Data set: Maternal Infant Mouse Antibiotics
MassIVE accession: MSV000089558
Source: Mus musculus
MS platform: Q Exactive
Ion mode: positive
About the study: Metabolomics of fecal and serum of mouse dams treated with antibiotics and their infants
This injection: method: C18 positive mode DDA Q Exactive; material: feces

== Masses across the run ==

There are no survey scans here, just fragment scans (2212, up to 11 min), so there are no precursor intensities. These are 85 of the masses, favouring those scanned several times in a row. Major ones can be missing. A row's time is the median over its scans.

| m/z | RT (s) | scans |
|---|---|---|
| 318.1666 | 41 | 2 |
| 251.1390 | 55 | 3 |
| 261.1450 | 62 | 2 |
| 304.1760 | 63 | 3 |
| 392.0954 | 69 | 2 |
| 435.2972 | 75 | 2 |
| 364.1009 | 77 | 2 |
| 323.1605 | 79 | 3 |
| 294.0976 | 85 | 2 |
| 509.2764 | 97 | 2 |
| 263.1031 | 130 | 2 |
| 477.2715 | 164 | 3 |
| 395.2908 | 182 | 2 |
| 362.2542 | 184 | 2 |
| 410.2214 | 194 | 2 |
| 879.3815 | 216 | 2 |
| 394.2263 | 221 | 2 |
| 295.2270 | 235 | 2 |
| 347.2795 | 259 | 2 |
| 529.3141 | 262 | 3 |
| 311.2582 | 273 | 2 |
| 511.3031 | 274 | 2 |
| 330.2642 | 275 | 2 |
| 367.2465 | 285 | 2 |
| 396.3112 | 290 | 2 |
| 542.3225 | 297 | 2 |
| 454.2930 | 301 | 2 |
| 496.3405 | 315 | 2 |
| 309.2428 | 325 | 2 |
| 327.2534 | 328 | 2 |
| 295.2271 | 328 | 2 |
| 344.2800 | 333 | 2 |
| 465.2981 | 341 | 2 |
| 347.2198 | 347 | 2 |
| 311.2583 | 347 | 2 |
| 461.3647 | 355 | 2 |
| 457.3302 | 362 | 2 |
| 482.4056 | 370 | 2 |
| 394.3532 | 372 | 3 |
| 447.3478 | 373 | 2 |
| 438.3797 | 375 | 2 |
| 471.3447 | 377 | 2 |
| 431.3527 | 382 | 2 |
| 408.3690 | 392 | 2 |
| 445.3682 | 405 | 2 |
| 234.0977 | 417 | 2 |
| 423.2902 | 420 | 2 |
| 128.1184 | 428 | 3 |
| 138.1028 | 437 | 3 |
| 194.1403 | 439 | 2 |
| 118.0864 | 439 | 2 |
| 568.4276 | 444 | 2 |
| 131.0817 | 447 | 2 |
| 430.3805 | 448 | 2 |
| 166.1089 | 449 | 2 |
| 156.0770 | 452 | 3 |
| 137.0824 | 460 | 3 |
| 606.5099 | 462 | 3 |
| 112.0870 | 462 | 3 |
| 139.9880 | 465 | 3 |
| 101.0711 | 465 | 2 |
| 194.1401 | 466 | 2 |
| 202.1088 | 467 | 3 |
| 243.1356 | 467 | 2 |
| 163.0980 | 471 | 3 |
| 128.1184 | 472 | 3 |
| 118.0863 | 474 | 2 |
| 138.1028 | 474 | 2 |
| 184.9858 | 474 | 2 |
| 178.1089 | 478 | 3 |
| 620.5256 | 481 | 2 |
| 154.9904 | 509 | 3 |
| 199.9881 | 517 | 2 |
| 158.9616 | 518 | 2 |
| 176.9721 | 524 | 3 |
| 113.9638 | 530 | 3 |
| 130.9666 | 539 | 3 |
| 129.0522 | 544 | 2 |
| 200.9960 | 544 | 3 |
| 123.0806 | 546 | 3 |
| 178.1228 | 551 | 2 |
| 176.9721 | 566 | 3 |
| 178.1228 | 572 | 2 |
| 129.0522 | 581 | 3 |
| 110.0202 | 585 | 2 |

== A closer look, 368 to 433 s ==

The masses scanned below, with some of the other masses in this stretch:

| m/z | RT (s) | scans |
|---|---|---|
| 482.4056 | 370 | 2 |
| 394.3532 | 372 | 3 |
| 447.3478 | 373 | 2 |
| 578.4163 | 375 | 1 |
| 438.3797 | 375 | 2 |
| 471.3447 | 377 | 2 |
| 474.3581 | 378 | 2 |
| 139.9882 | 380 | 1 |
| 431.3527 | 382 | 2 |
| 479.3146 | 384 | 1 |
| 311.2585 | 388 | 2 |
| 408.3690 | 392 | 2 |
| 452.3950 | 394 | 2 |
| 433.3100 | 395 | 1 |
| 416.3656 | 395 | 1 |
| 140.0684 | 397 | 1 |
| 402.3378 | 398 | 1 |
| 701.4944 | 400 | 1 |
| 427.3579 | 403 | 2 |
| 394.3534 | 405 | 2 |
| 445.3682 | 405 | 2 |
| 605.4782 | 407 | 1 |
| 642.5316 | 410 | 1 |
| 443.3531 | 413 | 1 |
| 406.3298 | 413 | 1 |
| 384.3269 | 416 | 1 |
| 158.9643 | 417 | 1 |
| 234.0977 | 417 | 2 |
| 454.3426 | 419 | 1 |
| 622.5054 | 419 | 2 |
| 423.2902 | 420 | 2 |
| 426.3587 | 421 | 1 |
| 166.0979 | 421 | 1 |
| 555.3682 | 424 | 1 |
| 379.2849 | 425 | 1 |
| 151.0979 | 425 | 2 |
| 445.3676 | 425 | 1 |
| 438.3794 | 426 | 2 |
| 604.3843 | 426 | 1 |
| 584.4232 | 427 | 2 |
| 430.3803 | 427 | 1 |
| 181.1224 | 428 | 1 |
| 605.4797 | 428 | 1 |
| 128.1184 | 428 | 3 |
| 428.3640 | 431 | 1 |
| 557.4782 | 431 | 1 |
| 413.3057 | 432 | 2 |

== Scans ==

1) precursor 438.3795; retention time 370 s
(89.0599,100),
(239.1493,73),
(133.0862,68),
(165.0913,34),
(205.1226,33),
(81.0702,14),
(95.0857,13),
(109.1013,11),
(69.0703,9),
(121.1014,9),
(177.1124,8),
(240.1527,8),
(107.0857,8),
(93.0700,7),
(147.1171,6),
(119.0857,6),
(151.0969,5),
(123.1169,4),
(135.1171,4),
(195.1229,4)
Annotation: Tentative composition C23H52NO6+. (p = 0.52).
Structure candidates for C23H48O6 [M+NH4]+, most likely first:
CCCCCCCCCCCC(C)OCCOCCOCCOCCOCCO (in silico): 8%
2-[2-[2-[2-(2-tridecoxyethoxy)ethoxy]ethoxy]ethoxy]ethanol, CCCCCCCCCCCCCOCCOCCOCCOCCOCCO: 5%
other: 87%
Fragment ions:
239.1493 C10H23O6+
195.1229 C8H19O5+
165.0913 C10H13O2+
151.0969 C6H15O4+
147.1171 C11H15+
135.1171 C10H15+
123.1169 C9H15+
119.0857 C9H11+
109.1013 C8H13+
107.0857 C8H11+
95.0857 C7H11+
93.0700 C7H9+
81.0702 C6H9+
69.0703 C5H9+

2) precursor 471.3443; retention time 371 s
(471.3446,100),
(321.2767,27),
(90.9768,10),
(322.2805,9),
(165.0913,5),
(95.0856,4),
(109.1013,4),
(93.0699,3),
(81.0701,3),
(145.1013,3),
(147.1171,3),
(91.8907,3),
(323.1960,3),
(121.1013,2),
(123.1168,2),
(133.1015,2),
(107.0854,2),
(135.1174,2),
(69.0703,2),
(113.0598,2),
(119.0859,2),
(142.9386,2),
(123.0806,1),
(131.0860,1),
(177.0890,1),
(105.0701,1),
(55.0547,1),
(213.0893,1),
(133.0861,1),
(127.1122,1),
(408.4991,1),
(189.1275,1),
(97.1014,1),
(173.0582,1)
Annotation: Tentative composition C28H48NaO4+. This scan alone may not settle the call. (p = 0.72).
Fragment ions:
471.3446 precursor
321.2767 C19H38NaO2+
213.0893 C12H14NaO2+
189.1275 C13H17O+
177.0890 C9H14NaO2+
173.0582 C9H10NaO2+
165.0913 C10H13O2+
147.1171 C11H15+
145.1013 C11H13+
135.1174 C10H15+
133.1015 C10H13+
131.0860 C10H11+
127.1122 C8H15O+
123.1168 C9H15+
123.0806 C8H11O+
119.0859 C9H11+
113.0598 C6H9O2+
109.1013 C8H13+
107.0854 C8H11+
105.0701 C8H9+
97.1014 C7H13+
95.0856 C7H11+
93.0699 C7H9+
81.0701 C6H9+
69.0703 C5H9+
55.0547 C4H7+

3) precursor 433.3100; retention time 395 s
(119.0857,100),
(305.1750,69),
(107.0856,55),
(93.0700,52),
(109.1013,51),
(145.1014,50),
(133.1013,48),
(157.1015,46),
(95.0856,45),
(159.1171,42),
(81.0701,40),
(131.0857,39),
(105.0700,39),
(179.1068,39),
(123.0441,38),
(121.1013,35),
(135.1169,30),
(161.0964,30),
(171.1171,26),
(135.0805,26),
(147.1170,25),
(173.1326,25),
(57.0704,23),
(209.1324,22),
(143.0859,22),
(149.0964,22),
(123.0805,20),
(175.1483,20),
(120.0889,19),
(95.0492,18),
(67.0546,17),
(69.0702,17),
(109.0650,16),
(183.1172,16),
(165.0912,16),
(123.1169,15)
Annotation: The ion is C30H41O2+. This scan alone may not settle the call. (p = 0.95).
Fragment ions:
209.1324 C16H17+
183.1172 C14H15+
179.1068 C11H15O2+
175.1483 C13H19+
173.1326 C13H17+
171.1171 C13H15+
165.0912 C10H13O2+
161.0964 C11H13O+
159.1171 C12H15+
157.1015 C12H13+
149.0964 C10H13O+
147.1170 C11H15+
145.1014 C11H13+
143.0859 C11H11+
135.1169 C10H15+
135.0805 C9H11O+
133.1013 C10H13+
131.0857 C10H11+
123.1169 C9H15+
123.0805 C8H11O+
123.0441 C7H7O2+
119.0857 C9H11+
109.1013 C8H13+
109.0650 C7H9O+
107.0856 C8H11+
105.0700 C8H9+
95.0856 C7H11+
95.0492 C6H7O+
93.0700 C7H9+
81.0701 C6H9+
69.0702 C5H9+
67.0546 C5H7+
57.0704 C4H9+

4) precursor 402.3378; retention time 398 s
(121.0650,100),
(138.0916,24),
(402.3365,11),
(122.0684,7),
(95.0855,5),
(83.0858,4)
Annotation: Ion C26H44NO2+, likely [M+H]+ of C26H43NO2; structure open. (p = 0.92).
Fragment ions:
402.3365 precursor
138.0916 C8H12NO+
121.0650 C8H9O+
95.0855 C7H11+
83.0858 C6H11+

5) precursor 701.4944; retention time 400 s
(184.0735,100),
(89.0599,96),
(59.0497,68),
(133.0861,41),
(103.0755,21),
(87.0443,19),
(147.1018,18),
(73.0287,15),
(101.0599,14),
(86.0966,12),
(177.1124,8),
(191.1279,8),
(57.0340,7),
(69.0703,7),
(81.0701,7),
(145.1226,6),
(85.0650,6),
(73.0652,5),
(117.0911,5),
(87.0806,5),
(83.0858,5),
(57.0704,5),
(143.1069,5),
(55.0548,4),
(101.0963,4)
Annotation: Small ions: 147.1018 C7H15O3+, 145.1226 C8H17O2+, 133.0861 C6H13O3+, 117.0911 C6H13O2+, 103.0755 C5H11O2+, 101.0599 C5H9O2+, 89.0599 C4H9O2+, 87.0806 C5H11O+, 87.0443 C4H7O2+, 86.0966 C5H12N+, 85.0650 C5H9O+, 83.0858 C6H11+, 81.0701 C6H9+, 73.0652 C4H9O+, 73.0287 C3H5O2+, 69.0703 C5H9+, 59.0497 C3H7O+, 57.0340 C3H5O+. Possible markers: 133.0861 (polyethylene glycol unit), 89.0599 (polyethylene glycol unit).

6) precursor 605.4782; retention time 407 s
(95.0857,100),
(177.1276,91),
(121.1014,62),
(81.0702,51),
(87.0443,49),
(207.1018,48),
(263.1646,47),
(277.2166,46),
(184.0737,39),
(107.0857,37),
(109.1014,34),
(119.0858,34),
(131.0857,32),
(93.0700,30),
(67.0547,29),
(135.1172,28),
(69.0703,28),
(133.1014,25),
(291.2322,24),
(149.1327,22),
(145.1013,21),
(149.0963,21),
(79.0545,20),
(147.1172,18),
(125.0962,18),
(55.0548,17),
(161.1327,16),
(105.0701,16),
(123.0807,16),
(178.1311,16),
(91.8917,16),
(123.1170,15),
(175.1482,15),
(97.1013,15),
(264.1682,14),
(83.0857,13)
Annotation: Formula only (level 4): C37H64O6, [M+H]+.
Fragment ions:
291.2322 C19H31O2+
277.2166 C18H29O2+
263.1646 C16H23O3+
207.1018 C12H15O3+
177.1276 C12H17O+
175.1482 C13H19+
161.1327 C12H17+
149.1327 C11H17+
149.0963 C10H13O+
147.1172 C11H15+
145.1013 C11H13+
135.1172 C10H15+
133.1014 C10H13+
131.0857 C10H11+
125.0962 C8H13O+
123.1170 C9H15+
123.0807 C8H11O+
119.0858 C9H11+
109.1014 C8H13+
107.0857 C8H11+
105.0701 C8H9+
97.1013 C7H13+
95.0857 C7H11+
93.0700 C7H9+
87.0443 C4H7O2+
83.0857 C6H11+
81.0702 C6H9+
79.0545 C6H7+
69.0703 C5H9+
67.0547 C5H7+
55.0548 C4H7+

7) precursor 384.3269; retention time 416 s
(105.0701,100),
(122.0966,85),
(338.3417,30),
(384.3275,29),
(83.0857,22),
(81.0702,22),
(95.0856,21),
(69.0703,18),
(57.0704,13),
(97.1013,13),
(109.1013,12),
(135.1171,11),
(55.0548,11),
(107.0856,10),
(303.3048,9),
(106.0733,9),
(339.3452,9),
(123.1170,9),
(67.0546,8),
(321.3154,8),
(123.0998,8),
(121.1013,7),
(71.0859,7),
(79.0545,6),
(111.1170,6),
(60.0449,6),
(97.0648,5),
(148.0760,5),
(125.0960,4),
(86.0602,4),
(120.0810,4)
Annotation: C26H41NO, [M+H]+: FA 18:2 amide of phenethylamine or an isomer (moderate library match).
Fragment ions:
384.3275 precursor
148.0760 C9H10NO+
135.1171 C10H15+
123.1170 C9H15+
122.0966 C8H12N+
120.0810 C8H10N+
111.1170 C8H15+
109.1013 C8H13+
107.0856 C8H11+
105.0701 C8H9+
97.1013 C7H13+
97.0648 C6H9O+
95.0856 C7H11+
83.0857 C6H11+
81.0702 C6H9+
79.0545 C6H7+

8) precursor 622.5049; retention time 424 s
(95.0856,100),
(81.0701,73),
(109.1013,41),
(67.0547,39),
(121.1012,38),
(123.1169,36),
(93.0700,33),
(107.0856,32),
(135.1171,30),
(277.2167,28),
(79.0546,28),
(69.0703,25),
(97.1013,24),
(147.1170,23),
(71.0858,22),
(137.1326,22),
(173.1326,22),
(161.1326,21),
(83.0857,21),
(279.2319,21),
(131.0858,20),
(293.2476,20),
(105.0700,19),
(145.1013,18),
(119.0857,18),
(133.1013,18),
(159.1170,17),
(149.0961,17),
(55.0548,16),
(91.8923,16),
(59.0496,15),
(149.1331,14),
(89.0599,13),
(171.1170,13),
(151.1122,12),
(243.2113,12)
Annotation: Tentative composition C37H68NO6+. (p = 0.53).
Structure candidates for C37H64O6 [M+NH4]+, most likely first:
CCCCCC1OC1CC=CCCCCCCCC(=O)OCOC(=O)CCCCCCCC=CCC1OC1CCCCC: 10%
CCCCCCCCCCC(O)C1CCC(C2CCC(C3CCC(CCCCCCCCCC4=CC(C)OC4=O)O3)O2)O1: 4%
Chamuvarinin, CCCCCCC1CCCC(C2CCC(C3CCC(C(O)CCCCCCCCCCCCC4=CC(C)OC4=O)O3)O2)O1: 4%
CCCCCCCCCCC(O)C1CCC(C2CCC(C(O)CCCCCCCCCC=CCC3=CC(C)OC3=O)O2)O1: 4%
CCCCCCCCCCCCC(O)C1CCC(C2CCC(CC=CCCCCCCC(O)CC3=CC(C)OC3=O)O2)O1: 3%
other: 75%
Fragment ions:
293.2476 C19H33O2+
279.2319 C18H31O2+
277.2167 C18H29O2+
243.2113 C18H27+
173.1326 C13H17+
171.1170 C13H15+
161.1326 C12H17+
159.1170 C12H15+
151.1122 C10H15O+
149.1331 C11H17+
149.0961 C10H13O+
147.1170 C11H15+
145.1013 C11H13+
137.1326 C10H17+
135.1171 C10H15+
133.1013 C10H13+
131.0858 C10H11+
123.1169 C9H15+
119.0857 C9H11+
109.1013 C8H13+
107.0856 C8H11+
105.0700 C8H9+
97.1013 C7H13+
95.0856 C7H11+
93.0700 C7H9+
83.0857 C6H11+
81.0701 C6H9+
79.0546 C6H7+
71.0858 C5H11+
69.0703 C5H9+
67.0547 C5H7+
59.0496 C3H7O+
55.0548 C4H7+

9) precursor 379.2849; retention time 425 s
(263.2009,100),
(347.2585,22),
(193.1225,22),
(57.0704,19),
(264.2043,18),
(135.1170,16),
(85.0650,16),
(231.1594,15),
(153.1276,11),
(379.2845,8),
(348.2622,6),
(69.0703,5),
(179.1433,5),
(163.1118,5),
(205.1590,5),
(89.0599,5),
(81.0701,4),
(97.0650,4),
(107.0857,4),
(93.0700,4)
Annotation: Ion C23H39O4+, likely [M+H]+ of C23H38O4; structure open. (p = 0.74).
Fragment ions:
379.2845 precursor
347.2585 C22H35O3+ (CH4O lost)
263.2009 C17H27O2+
231.1594 C12H23O4+
205.1590 C14H21O+
193.1225 C12H17O2+
179.1433 C12H19O+
163.1118 C11H15O+
153.1276 C10H17O+
135.1170 C10H15+
107.0857 C8H11+
97.0650 C6H9O+
93.0700 C7H9+
85.0650 C5H9O+
81.0701 C6H9+
69.0703 C5H9+
57.0704 C4H9+

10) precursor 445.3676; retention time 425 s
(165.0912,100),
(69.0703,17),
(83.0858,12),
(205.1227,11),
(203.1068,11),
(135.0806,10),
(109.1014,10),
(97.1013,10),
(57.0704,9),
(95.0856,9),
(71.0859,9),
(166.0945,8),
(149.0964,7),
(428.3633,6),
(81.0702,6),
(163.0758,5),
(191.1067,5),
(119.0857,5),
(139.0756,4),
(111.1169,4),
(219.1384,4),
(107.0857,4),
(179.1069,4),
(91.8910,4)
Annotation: Ion C29H49O3+, likely [M+H]+ of C29H48O3; structure open. (p = 0.82).
Structure candidates for C29H48O3 [M+H]+, most likely first:
Cc1c(C)c2c(c(C)c1O)CC(=O)C(C)(CCCC(C)CCCC(C)CCCC(C)C)O2: 17%
Cc1c(C)c2c(c(C)c1O)CCC(C)(CCCC(C)CCCC(C)CCCC1(C)CO1)O2 (in silico): 6%
other: 77%
Fragment ions:
219.1384 C14H19O2+
205.1227 C13H17O2+
203.1068 C13H15O2+
191.1067 C12H15O2+
179.1069 C11H15O2+
165.0912 C10H13O2+
163.0758 C10H11O2+
149.0964 C10H13O+
139.0756 C8H11O2+
135.0806 C9H11O+
119.0857 C9H11+
111.1169 C8H15+
109.1014 C8H13+
107.0857 C8H11+
97.1013 C7H13+
95.0856 C7H11+
83.0858 C6H11+
81.0702 C6H9+
71.0859 C5H11+
69.0703 C5H9+
57.0704 C4H9+

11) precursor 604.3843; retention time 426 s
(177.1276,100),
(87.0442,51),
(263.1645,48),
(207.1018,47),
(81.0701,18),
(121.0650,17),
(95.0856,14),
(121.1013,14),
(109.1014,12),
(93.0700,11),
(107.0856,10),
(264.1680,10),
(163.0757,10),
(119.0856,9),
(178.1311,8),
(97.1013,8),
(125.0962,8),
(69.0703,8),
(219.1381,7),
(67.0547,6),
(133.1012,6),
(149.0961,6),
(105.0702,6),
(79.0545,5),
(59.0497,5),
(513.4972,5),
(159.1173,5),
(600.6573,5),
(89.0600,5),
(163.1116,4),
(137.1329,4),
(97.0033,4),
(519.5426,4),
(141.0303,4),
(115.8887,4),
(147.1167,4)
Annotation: Tentatively Cc1cc(CCC(=O)OCCOCCOCCOC(=O)CCc2cc(C)c(O)c(C(C)(C)C)c2)cc(C(C)(C)C)c1O (C34H50O8, [M+NH4]+). (p = 0.58).
Structure candidates for C34H50O8 [M+NH4]+, most likely first:
Cc1cc(CCC(=O)OCCOCCOCCOC(=O)CCc2cc(C)c(O)c(C(C)(C)C)c2)cc(C(C)(C)C)c1O: 58%
CCCCc1cc(CCC(=O)OCCOCCOCCOC(=O)CCc2cc(C)c(O)c(CCCC)c2)cc(C)c1O: 6%
other: 36%
Fragment ions:
263.1645 C16H23O3+
219.1381 C14H19O2+
207.1018 C12H15O3+
177.1276 C12H17O+
163.1116 C11H15O+
163.0757 C10H11O2+
159.1173 C12H15+
149.0961 C10H13O+
147.1167 C11H15+
137.1329 C10H17+
133.1012 C10H13+
125.0962 C8H13O+
121.0650 C8H9O+
119.0856 C9H11+
109.1014 C8H13+
107.0856 C8H11+
105.0702 C8H9+
97.1013 C7H13+
95.0856 C7H11+
93.0700 C7H9+
87.0442 C4H7O2+
81.0701 C6H9+
79.0545 C6H7+
69.0703 C5H9+
67.0547 C5H7+
59.0497 C3H7O+

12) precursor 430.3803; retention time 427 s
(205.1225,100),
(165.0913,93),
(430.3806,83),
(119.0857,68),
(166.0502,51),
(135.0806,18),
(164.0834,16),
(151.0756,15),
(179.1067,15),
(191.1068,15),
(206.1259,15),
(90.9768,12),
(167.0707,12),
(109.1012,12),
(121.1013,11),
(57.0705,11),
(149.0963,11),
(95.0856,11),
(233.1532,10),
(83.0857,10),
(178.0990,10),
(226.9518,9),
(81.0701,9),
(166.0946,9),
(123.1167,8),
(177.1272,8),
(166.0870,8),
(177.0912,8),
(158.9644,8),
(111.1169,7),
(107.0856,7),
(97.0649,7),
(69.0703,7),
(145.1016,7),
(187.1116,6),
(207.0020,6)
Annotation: Small ions: 167.0707 C9H11O3+, 166.0870 C9H12NO2+, 165.0913 C10H13O2+, 151.0756 C9H11O2+, 149.0963 C10H13O+, 145.1016 C11H13+, 135.0806 C9H11O+, 123.1167 C9H15+, 119.0857 C9H11+, 111.1169 C8H15+, 109.1012 C8H13+, 107.0856 C8H11+, 97.0649 C6H9O+, 95.0856 C7H11+, 83.0857 C6H11+, 81.0701 C6H9+, 69.0703 C5H9+, 57.0705 C4H9+.

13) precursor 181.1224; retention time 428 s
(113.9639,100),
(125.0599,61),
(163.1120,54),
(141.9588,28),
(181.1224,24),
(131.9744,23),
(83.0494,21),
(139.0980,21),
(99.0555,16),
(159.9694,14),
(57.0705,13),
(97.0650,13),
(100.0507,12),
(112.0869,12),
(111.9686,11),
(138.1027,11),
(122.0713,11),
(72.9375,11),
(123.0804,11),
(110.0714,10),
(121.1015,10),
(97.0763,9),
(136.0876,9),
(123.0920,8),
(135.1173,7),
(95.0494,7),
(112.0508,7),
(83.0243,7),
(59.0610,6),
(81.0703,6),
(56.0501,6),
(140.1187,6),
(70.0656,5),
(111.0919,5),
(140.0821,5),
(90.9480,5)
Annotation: Ion C11H17O2+, likely [M+H]+ of C11H16O2; structure open.

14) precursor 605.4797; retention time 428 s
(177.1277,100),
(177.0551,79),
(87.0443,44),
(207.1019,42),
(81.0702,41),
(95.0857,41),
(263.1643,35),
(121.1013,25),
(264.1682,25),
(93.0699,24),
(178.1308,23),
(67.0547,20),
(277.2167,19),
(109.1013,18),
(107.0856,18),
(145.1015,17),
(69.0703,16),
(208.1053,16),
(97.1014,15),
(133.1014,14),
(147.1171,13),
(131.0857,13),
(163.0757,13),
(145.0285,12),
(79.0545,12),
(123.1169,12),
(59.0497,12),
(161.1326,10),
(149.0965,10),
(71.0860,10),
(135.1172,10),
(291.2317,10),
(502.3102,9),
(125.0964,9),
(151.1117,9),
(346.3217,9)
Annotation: Small ions: 161.1326 C12H17+, 151.1117 C10H15O+, 149.0965 C10H13O+, 147.1171 C11H15+, 145.1015 C11H13+, 135.1172 C10H15+, 133.1014 C10H13+, 131.0857 C10H11+, 125.0964 C8H13O+, 123.1169 C9H15+, 109.1013 C8H13+, 107.0856 C8H11+, 97.1014 C7H13+, 95.0857 C7H11+, 93.0699 C7H9+, 87.0443 C4H7O2+, 81.0702 C6H9+, 79.0545 C6H7+, 71.0860 C5H11+, 69.0703 C5H9+, 67.0547 C5H7+.

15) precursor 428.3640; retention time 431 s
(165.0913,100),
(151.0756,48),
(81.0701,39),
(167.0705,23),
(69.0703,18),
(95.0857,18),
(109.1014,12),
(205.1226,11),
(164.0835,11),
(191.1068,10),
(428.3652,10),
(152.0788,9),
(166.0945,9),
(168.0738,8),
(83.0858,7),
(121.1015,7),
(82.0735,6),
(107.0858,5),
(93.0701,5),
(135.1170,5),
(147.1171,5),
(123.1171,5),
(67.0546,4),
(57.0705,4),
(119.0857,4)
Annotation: Small ions: 167.0705 C9H11O3+, 165.0913 C10H13O2+, 151.0756 C9H11O2+, 135.1170 C10H15+, 109.1014 C8H13+, 107.0858 C8H11+, 95.0857 C7H11+, 93.0701 C7H9+, 83.0858 C6H11+, 81.0701 C6H9+, 69.0703 C5H9+.

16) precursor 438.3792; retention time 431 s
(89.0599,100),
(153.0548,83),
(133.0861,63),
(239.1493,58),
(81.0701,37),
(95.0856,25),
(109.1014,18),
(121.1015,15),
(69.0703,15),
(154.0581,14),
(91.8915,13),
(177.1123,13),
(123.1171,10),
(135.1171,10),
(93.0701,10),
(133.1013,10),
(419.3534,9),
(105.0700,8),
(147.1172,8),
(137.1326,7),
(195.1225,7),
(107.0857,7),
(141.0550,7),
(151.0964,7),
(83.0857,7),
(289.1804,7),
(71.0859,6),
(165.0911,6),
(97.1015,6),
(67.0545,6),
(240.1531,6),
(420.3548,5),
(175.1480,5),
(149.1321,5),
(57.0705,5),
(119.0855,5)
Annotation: Ion C23H52NO6+, likely [M+NH4]+ of C23H48O6; structure open. This scan alone may not settle the call. (p = 0.88).
Structure candidates for C23H48O6 [M+NH4]+, most likely first:
2-[2-[2-[2-(2-tridecoxyethoxy)ethoxy]ethoxy]ethoxy]ethanol, CCCCCCCCCCCCCOCCOCCOCCOCCOCCO: 15%
CCCCCCCCCCCC(C)OCCOCCOCCOCCOCCO (in silico): 11%
other: 74%
Fragment ions:
239.1493 C10H23O6+
195.1225 C8H19O5+
175.1480 C13H19+
165.0911 C10H13O2+
151.0964 C6H15O4+
149.1321 C11H17+
147.1172 C11H15+
141.0550 C7H9O3+
137.1326 C10H17+
135.1171 C10H15+
133.1013 C10H13+
123.1171 C9H15+
119.0855 C9H11+
109.1014 C8H13+
107.0857 C8H11+
105.0700 C8H9+
97.1015 C7H13+
95.0856 C7H11+
93.0701 C7H9+
83.0857 C6H11+
81.0701 C6H9+
71.0859 C5H11+
69.0703 C5H9+
67.0545 C5H7+
57.0705 C4H9+

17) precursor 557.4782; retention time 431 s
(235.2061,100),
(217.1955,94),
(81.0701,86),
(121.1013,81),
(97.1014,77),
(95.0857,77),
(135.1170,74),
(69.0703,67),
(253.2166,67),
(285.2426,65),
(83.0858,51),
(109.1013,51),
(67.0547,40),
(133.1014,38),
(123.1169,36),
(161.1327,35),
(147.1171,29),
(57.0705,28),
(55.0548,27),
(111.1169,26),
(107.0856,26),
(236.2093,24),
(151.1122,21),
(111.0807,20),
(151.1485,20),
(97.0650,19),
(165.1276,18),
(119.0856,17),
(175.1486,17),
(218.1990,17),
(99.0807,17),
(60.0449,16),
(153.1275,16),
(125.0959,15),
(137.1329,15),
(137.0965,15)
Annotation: Small ions: 165.1276 C11H17O+, 161.1327 C12H17+, 153.1275 C10H17O+, 151.1485 C11H19+, 151.1122 C10H15O+, 147.1171 C11H15+, 137.1329 C10H17+, 137.0965 C9H13O+, 135.1170 C10H15+, 133.1014 C10H13+, 125.0959 C8H13O+, 123.1169 C9H15+, 119.0856 C9H11+, 111.1169 C8H15+, 111.0807 C7H11O+, 109.1013 C8H13+, 107.0856 C8H11+, 99.0807 C6H11O+, 97.1014 C7H13+, 97.0650 C6H9O+, 95.0857 C7H11+, 83.0858 C6H11+, 81.0701 C6H9+, 69.0703 C5H9+, 67.0547 C5H7+, 60.0449 C2H6NO+, 57.0705 C4H9+, 55.0548 C4H7+.

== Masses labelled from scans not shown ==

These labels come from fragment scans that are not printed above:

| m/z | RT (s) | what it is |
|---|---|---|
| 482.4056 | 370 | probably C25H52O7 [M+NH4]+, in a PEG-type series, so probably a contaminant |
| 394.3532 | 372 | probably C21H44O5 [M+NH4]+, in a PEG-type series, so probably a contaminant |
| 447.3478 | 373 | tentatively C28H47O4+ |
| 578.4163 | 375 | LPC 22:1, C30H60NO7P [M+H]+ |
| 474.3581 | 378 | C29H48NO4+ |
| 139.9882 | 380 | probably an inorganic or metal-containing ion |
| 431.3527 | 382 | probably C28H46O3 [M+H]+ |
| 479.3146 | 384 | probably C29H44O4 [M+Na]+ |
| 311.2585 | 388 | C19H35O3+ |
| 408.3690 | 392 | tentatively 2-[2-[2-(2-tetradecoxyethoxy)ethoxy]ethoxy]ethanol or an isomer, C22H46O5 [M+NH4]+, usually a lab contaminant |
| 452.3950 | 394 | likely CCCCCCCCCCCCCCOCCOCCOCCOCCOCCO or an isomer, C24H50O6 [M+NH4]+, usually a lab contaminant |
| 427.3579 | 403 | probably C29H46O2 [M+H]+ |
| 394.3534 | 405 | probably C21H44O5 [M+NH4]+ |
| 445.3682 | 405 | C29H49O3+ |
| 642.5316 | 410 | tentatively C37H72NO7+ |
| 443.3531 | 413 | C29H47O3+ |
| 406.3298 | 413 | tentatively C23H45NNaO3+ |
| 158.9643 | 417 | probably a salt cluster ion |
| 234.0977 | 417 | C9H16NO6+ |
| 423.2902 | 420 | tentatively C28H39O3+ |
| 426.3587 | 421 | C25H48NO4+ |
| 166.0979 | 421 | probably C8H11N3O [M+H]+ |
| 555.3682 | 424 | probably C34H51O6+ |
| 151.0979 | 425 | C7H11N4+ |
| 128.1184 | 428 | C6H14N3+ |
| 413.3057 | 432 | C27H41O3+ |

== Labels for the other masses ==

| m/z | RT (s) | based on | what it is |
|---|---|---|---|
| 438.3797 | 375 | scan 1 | tentatively C23H52NO6+, in a PEG-type series, so probably a contaminant |
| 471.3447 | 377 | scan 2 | tentatively C28H48NaO4+ |
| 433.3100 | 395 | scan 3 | probably C30H41O2+ |
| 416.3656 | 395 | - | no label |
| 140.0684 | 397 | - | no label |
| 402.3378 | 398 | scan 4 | probably C26H43NO2 [M+H]+ |
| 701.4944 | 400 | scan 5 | no label |
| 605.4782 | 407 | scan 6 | probably C37H64O6 [M+H]+ |
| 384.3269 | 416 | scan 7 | tentatively FA 18:2 amide of phenethylamine or an isomer, C26H41NO [M+H]+ |
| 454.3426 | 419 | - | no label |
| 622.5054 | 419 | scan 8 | tentatively C37H68NO6+ |
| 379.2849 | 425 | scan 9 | probably C23H38O4 [M+H]+ |
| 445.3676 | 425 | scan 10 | probably C29H48O3 [M+H]+ |
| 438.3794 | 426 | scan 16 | probably C23H48O6 [M+NH4]+ |
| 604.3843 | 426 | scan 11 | tentatively Cc1cc(CCC(=O)OCCOCCOCCOC(=O)CCc2cc(C)c(O)c(C(C)(C)C)c2)cc(C(C)(C)C)c1O, C34H50O8 [M+NH4]+, usually a lab contaminant |
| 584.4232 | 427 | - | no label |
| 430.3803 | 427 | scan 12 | no label |
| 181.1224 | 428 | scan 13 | probably C11H16O2 [M+H]+ |
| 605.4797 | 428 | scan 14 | no label |
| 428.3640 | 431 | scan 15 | no label |
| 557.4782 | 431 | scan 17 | no label |